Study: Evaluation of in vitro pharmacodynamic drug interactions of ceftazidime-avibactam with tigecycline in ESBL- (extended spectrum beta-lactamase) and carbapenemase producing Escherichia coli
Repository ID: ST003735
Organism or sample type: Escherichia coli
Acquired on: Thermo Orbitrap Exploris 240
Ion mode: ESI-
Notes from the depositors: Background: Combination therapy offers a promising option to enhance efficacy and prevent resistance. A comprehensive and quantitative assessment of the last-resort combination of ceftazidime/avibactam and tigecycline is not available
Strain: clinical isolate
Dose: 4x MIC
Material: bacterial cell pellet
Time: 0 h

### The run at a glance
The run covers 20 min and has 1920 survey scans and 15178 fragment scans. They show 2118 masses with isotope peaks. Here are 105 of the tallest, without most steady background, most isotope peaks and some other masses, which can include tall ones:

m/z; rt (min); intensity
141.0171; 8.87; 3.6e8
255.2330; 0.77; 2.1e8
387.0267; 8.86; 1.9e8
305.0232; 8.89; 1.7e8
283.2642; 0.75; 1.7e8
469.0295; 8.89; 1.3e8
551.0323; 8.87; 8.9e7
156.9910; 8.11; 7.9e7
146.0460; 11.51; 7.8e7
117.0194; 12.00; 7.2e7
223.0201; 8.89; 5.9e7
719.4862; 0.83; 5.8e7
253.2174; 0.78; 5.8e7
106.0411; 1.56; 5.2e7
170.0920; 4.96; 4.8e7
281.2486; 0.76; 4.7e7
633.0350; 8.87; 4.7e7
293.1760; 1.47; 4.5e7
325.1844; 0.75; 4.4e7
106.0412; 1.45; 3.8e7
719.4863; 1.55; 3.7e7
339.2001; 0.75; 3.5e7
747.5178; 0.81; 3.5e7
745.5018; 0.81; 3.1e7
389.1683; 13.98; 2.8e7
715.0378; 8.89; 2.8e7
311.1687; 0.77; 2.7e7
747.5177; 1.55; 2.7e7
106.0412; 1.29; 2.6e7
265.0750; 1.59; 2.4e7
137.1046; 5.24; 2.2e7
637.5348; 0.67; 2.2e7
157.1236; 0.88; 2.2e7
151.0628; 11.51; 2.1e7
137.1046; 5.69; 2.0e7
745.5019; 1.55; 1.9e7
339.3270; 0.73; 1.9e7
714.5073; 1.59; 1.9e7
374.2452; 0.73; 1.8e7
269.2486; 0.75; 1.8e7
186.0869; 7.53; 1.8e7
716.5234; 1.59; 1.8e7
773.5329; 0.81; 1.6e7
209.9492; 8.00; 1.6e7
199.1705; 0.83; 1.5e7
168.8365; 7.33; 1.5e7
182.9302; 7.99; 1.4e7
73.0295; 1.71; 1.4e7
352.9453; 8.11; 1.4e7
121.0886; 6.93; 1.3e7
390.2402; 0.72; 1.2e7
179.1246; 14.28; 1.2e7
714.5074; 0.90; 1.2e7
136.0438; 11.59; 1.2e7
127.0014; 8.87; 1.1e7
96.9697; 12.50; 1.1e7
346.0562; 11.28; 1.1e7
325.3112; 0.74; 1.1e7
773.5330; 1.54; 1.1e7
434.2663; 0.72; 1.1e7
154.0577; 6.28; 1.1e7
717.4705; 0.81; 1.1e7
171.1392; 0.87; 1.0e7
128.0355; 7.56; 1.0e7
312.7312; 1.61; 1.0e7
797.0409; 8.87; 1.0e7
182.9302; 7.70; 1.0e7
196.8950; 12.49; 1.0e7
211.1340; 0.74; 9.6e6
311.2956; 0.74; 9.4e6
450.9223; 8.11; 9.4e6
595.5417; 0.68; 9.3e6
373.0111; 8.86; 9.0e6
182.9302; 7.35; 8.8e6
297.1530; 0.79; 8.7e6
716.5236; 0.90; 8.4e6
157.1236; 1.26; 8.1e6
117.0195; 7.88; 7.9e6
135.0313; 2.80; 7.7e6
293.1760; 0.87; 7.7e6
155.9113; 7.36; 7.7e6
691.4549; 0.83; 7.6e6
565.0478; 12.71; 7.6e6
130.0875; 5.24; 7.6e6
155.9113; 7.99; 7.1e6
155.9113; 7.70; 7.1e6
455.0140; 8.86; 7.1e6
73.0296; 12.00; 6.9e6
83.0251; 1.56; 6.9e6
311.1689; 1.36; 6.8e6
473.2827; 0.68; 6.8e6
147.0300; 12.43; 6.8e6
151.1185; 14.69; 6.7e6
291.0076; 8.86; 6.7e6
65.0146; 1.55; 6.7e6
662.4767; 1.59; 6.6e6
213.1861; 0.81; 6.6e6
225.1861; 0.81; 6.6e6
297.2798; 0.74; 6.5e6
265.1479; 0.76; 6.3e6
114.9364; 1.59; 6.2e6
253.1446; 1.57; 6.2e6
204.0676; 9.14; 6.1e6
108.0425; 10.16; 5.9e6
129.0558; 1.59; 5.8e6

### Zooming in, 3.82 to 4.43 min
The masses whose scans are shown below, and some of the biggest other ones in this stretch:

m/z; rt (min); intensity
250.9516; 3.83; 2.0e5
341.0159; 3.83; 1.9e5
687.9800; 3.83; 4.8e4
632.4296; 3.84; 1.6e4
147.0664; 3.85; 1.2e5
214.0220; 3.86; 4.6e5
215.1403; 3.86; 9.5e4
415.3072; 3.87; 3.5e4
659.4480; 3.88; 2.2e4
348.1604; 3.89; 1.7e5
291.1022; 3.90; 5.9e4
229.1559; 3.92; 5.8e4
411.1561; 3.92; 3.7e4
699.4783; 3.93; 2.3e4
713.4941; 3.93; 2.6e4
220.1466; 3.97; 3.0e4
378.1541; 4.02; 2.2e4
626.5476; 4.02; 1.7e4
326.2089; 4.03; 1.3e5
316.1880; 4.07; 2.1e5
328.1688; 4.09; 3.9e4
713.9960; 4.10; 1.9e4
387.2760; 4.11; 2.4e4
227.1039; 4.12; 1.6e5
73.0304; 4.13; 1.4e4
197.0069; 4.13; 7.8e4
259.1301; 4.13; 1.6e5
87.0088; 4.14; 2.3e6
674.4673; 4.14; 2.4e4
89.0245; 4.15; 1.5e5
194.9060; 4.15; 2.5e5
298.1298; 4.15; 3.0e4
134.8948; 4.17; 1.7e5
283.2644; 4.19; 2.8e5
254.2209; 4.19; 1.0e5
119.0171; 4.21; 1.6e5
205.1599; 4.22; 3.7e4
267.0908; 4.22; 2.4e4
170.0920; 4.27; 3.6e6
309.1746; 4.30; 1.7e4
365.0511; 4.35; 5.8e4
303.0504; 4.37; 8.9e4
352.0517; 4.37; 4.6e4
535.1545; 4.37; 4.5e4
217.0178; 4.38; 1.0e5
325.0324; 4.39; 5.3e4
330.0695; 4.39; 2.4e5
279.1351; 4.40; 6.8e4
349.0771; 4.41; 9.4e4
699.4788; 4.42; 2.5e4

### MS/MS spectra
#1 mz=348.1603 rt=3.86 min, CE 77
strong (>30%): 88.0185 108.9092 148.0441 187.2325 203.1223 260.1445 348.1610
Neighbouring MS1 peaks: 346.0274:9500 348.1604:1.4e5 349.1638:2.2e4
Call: Ion C14H26N3O5S-, likely [M-H]- of C14H27N3O5S; structure open.
Structure candidates for C14H27N3O5S [M-H]-, most likely first: Thr-Val-Met, CSCCC(NC(=O)C(NC(=O)C(N)C(C)O)C(C)C)C(=O)O (0.45); none of these (0.55)
Fragment ions: m/z 148.0441 C5H10NO2S-; m/z 203.1223 C9H19N2OS-; m/z 260.1445 C11H22N3O2S-; m/z 348.1610 C14H26N3O5S- precursor

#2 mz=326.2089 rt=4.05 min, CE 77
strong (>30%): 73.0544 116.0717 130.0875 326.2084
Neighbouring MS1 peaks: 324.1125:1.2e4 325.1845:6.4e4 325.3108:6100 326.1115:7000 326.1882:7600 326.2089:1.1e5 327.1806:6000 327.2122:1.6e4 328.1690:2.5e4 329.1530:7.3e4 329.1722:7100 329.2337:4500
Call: Ion formula probably C16H28N3O4-.
Fragment ions: m/z 116.0717 C5H10NO2-; m/z 130.0875 C6H12NO2-; m/z 326.2084 C16H28N3O4- precursor

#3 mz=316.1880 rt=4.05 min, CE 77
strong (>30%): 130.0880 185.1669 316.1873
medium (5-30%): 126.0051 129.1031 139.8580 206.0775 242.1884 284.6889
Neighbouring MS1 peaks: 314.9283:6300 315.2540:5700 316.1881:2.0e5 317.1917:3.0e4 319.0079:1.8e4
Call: Ion C14H26N3O5-, likely [M-H]- of C14H27N3O5; structure open. Likely class: Carboxylic acids and derivatives.
Structure candidates for C14H27N3O5 [M-H]-, most likely first: Ser-Val-Ile, CCC(C)C(NC(=O)C(NC(=O)C(N)CO)C(C)C)C(=O)O (0.11); Ser-Val-Leu, CC(C)CC(NC(=O)C(NC(=O)C(N)CO)C(C)C)C(=O)O (0.07); none of these (0.82)
Fragment ions: m/z 129.1031 C6H13N2O-; m/z 130.0880 C6H12NO2-; m/z 185.1669 C10H21N2O-; m/z 206.0775 C6H12N3O5-; m/z 242.1884 C12H24N3O2-; m/z 316.1873 C14H26N3O5- precursor

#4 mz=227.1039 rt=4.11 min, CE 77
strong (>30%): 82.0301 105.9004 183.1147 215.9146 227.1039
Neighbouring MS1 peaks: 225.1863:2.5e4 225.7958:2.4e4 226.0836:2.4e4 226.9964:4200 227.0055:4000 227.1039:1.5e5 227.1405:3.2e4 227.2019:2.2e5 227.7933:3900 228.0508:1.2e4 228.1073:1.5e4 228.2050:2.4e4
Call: Ion C10H15N2O4-, likely [M-H]- of C10H16N2O4; structure open.
Structure candidates for C10H16N2O4 [M-H]-, most likely first: Pyroglutamylvaline, CC(C)C(NC(=O)C1CCC(=O)N1)C(=O)O (0.40); 3-(3,6-dioxo-5-propan-2-ylpiperazin-2-yl)propanoic acid, CC(C)C1NC(=O)C(CCC(=O)O)NC1=O (0.07); none of these (0.53)
Fragment ions: m/z 82.0301 C4H4NO-; m/z 183.1147 C9H15N2O2-; m/z 227.1039 C10H15N2O4- precursor

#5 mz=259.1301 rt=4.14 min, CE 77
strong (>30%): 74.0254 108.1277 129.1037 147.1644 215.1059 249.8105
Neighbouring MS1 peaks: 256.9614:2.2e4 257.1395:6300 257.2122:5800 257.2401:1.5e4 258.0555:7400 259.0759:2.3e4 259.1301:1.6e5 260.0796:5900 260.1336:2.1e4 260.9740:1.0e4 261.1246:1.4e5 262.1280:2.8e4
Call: Ion formula probably C11H19N2O5-. A better scan would help confirm this.
Fragment ions: m/z 74.0254 C2H4NO2-; m/z 129.1037 C6H13N2O-

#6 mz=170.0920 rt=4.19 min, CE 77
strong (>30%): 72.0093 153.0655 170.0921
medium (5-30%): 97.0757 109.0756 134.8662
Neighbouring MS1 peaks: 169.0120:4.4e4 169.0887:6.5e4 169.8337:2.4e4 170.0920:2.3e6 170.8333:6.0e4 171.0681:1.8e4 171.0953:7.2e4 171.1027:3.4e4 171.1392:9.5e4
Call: Precursor loses NH3 to 153.0655.

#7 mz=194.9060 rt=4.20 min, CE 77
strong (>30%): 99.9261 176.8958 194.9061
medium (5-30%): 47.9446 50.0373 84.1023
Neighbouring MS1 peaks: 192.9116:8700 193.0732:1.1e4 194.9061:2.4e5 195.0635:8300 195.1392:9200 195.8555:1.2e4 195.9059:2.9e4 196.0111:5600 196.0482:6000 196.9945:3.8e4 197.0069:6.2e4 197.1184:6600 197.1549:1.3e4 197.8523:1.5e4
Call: Reads as inorganic or metal-containing ion.

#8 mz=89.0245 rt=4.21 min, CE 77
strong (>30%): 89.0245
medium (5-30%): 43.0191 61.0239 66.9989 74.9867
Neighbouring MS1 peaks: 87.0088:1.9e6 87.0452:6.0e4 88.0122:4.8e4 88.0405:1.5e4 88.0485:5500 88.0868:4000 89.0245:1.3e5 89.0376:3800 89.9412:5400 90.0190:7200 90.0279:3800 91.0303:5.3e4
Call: Composition C3H5O3-; not identified further.

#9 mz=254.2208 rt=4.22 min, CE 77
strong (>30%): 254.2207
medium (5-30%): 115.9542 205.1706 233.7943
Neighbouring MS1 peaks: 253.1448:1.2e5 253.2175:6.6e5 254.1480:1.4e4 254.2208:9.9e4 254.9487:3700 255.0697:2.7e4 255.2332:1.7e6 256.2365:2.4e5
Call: Composition C16H29O2-; not identified further. What was isolated is the M+1 isotope of that ion.

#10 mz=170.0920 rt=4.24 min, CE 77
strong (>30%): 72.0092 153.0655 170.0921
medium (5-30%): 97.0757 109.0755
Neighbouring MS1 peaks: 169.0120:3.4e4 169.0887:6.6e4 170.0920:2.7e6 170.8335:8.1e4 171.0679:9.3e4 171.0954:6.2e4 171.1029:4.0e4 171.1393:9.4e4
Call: Precursor loses NH3 to 153.0655.

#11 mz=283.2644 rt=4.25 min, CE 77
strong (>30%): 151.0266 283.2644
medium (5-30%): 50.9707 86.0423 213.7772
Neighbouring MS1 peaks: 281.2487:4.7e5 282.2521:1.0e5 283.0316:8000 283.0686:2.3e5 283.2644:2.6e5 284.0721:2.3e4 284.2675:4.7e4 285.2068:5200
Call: Composition C18H35O2-; not identified further.

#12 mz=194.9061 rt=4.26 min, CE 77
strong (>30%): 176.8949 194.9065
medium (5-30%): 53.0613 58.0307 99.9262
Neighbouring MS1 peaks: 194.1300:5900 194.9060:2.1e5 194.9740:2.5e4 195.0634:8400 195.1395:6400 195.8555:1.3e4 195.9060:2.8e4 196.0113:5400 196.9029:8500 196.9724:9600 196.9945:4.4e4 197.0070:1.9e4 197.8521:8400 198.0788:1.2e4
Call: Reads as inorganic or metal-containing ion.

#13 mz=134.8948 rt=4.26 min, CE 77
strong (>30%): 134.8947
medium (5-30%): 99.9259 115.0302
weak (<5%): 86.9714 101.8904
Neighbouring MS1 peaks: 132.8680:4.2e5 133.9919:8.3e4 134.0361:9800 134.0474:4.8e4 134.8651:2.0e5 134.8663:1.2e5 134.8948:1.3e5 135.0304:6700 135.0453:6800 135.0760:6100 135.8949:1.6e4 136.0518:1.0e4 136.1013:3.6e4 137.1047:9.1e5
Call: Reads as inorganic or metal-containing ion. The spectrum may be mixed.

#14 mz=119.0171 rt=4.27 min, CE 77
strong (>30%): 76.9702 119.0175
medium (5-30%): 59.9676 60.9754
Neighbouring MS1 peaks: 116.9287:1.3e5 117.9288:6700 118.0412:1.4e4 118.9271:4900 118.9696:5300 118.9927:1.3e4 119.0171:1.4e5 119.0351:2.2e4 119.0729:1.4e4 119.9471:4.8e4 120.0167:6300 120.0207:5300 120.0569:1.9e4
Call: Ion formula probably C4H7O2S-. Likely class: Sulfonyls.
Fragment ions: m/z 60.9754 CHOS-; m/z 76.9702 CHO2S-; m/z 119.0175 C4H7O2S- precursor

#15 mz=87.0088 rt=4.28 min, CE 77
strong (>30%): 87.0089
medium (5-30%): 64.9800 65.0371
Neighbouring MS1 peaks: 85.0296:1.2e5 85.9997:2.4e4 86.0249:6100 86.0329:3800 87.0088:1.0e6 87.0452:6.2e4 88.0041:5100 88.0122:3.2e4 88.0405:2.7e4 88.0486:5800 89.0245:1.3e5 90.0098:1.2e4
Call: Composition C3H3O3-; not identified further. A better scan would help confirm this.

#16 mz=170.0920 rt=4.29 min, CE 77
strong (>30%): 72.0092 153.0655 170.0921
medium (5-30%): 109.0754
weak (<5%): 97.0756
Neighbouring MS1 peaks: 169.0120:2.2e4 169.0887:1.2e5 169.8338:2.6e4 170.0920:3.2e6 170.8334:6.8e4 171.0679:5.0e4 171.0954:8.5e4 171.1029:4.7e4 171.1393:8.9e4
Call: Precursor loses NH3 to 153.0655.

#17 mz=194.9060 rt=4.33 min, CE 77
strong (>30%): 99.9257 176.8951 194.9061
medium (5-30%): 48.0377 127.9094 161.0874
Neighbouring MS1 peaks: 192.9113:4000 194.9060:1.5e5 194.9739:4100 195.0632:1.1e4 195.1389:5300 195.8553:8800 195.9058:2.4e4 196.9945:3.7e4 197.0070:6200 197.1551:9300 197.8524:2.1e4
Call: Reads as inorganic or metal-containing ion.

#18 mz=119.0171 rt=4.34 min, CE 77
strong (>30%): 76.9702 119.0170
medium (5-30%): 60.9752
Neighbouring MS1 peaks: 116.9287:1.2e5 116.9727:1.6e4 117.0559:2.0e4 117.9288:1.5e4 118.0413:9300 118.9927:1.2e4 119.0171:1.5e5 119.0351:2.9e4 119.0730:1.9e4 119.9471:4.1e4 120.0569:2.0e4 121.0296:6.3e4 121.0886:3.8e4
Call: Ion formula probably C4H7O2S-. Likely class: Sulfonyls.
Fragment ions: m/z 60.9752 CHOS-; m/z 76.9702 CHO2S-; m/z 119.0170 C4H7O2S- precursor

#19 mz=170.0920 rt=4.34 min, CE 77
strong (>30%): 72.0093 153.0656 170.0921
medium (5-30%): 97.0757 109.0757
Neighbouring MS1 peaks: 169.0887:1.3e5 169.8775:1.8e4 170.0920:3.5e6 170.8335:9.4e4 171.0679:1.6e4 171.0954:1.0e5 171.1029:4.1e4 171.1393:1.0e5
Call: Precursor loses NH3 to 153.0656.

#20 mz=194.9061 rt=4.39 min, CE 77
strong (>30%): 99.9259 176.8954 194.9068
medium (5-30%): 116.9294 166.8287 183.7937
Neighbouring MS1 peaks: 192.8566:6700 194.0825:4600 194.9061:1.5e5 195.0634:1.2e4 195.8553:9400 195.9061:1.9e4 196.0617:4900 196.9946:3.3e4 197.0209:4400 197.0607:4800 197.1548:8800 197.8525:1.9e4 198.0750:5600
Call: Reads as inorganic or metal-containing ion.

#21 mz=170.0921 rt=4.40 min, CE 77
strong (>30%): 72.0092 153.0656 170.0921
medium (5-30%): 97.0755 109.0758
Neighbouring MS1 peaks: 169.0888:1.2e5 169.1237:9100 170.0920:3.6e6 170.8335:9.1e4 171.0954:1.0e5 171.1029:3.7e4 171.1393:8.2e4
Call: Precursor loses NH3 to 153.0656.

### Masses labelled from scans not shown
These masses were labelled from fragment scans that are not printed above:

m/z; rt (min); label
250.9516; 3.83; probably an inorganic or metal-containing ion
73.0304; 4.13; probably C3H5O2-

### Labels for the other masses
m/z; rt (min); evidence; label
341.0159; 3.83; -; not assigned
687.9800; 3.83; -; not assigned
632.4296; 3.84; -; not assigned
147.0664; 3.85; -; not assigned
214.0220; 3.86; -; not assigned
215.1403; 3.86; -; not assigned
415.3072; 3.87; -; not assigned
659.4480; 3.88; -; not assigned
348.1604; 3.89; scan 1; probably C14H27N3O5S [M-H]-
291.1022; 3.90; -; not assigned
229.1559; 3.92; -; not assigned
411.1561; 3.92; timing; probably [M+NO3]- of the molecule that gives 348.1604 (C14H27N3O5S)
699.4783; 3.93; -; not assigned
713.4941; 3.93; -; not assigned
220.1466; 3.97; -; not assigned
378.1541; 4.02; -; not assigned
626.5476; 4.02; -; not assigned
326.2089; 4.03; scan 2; tentatively C16H28N3O4-
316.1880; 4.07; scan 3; probably C14H27N3O5 [M-H]-
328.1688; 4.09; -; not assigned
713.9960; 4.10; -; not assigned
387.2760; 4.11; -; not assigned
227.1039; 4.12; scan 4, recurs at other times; probably C10H16N2O4 [M-H]- (perhaps background, or a peak's tail)
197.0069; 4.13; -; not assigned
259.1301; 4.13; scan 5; tentatively C11H19N2O5-
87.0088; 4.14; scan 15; probably C3H3O3-
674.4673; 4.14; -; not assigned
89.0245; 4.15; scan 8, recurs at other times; probably C3H5O3- (perhaps background, or a peak's tail)
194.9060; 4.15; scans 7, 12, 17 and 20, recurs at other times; probably an inorganic or metal-containing ion (perhaps background, or a peak's tail)
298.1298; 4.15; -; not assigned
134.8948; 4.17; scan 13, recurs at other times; probably an inorganic or metal-containing ion (perhaps background, or a peak's tail)
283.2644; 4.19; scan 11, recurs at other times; probably C18H35O2- (perhaps background, or a peak's tail)
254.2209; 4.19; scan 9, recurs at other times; perhaps an isotope peak of C16H29O2- (perhaps background, or a peak's tail)
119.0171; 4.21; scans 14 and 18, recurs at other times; tentatively C4H7O2S- (perhaps background, or a peak's tail)
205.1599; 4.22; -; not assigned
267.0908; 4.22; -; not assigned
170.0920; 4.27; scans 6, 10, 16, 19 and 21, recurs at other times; not assigned (perhaps background, or a peak's tail)
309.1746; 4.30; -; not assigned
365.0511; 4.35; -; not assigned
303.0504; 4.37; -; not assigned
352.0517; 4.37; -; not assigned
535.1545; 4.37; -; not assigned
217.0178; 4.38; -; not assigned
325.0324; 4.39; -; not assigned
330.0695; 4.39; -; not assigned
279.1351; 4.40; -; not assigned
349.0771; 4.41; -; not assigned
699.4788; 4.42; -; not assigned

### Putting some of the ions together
- At 3.89 min, 2 masses probably come from one molecule, C14H27N3O5S: 348.1604 [M-H]- and 411.1561 [M+NO3]-.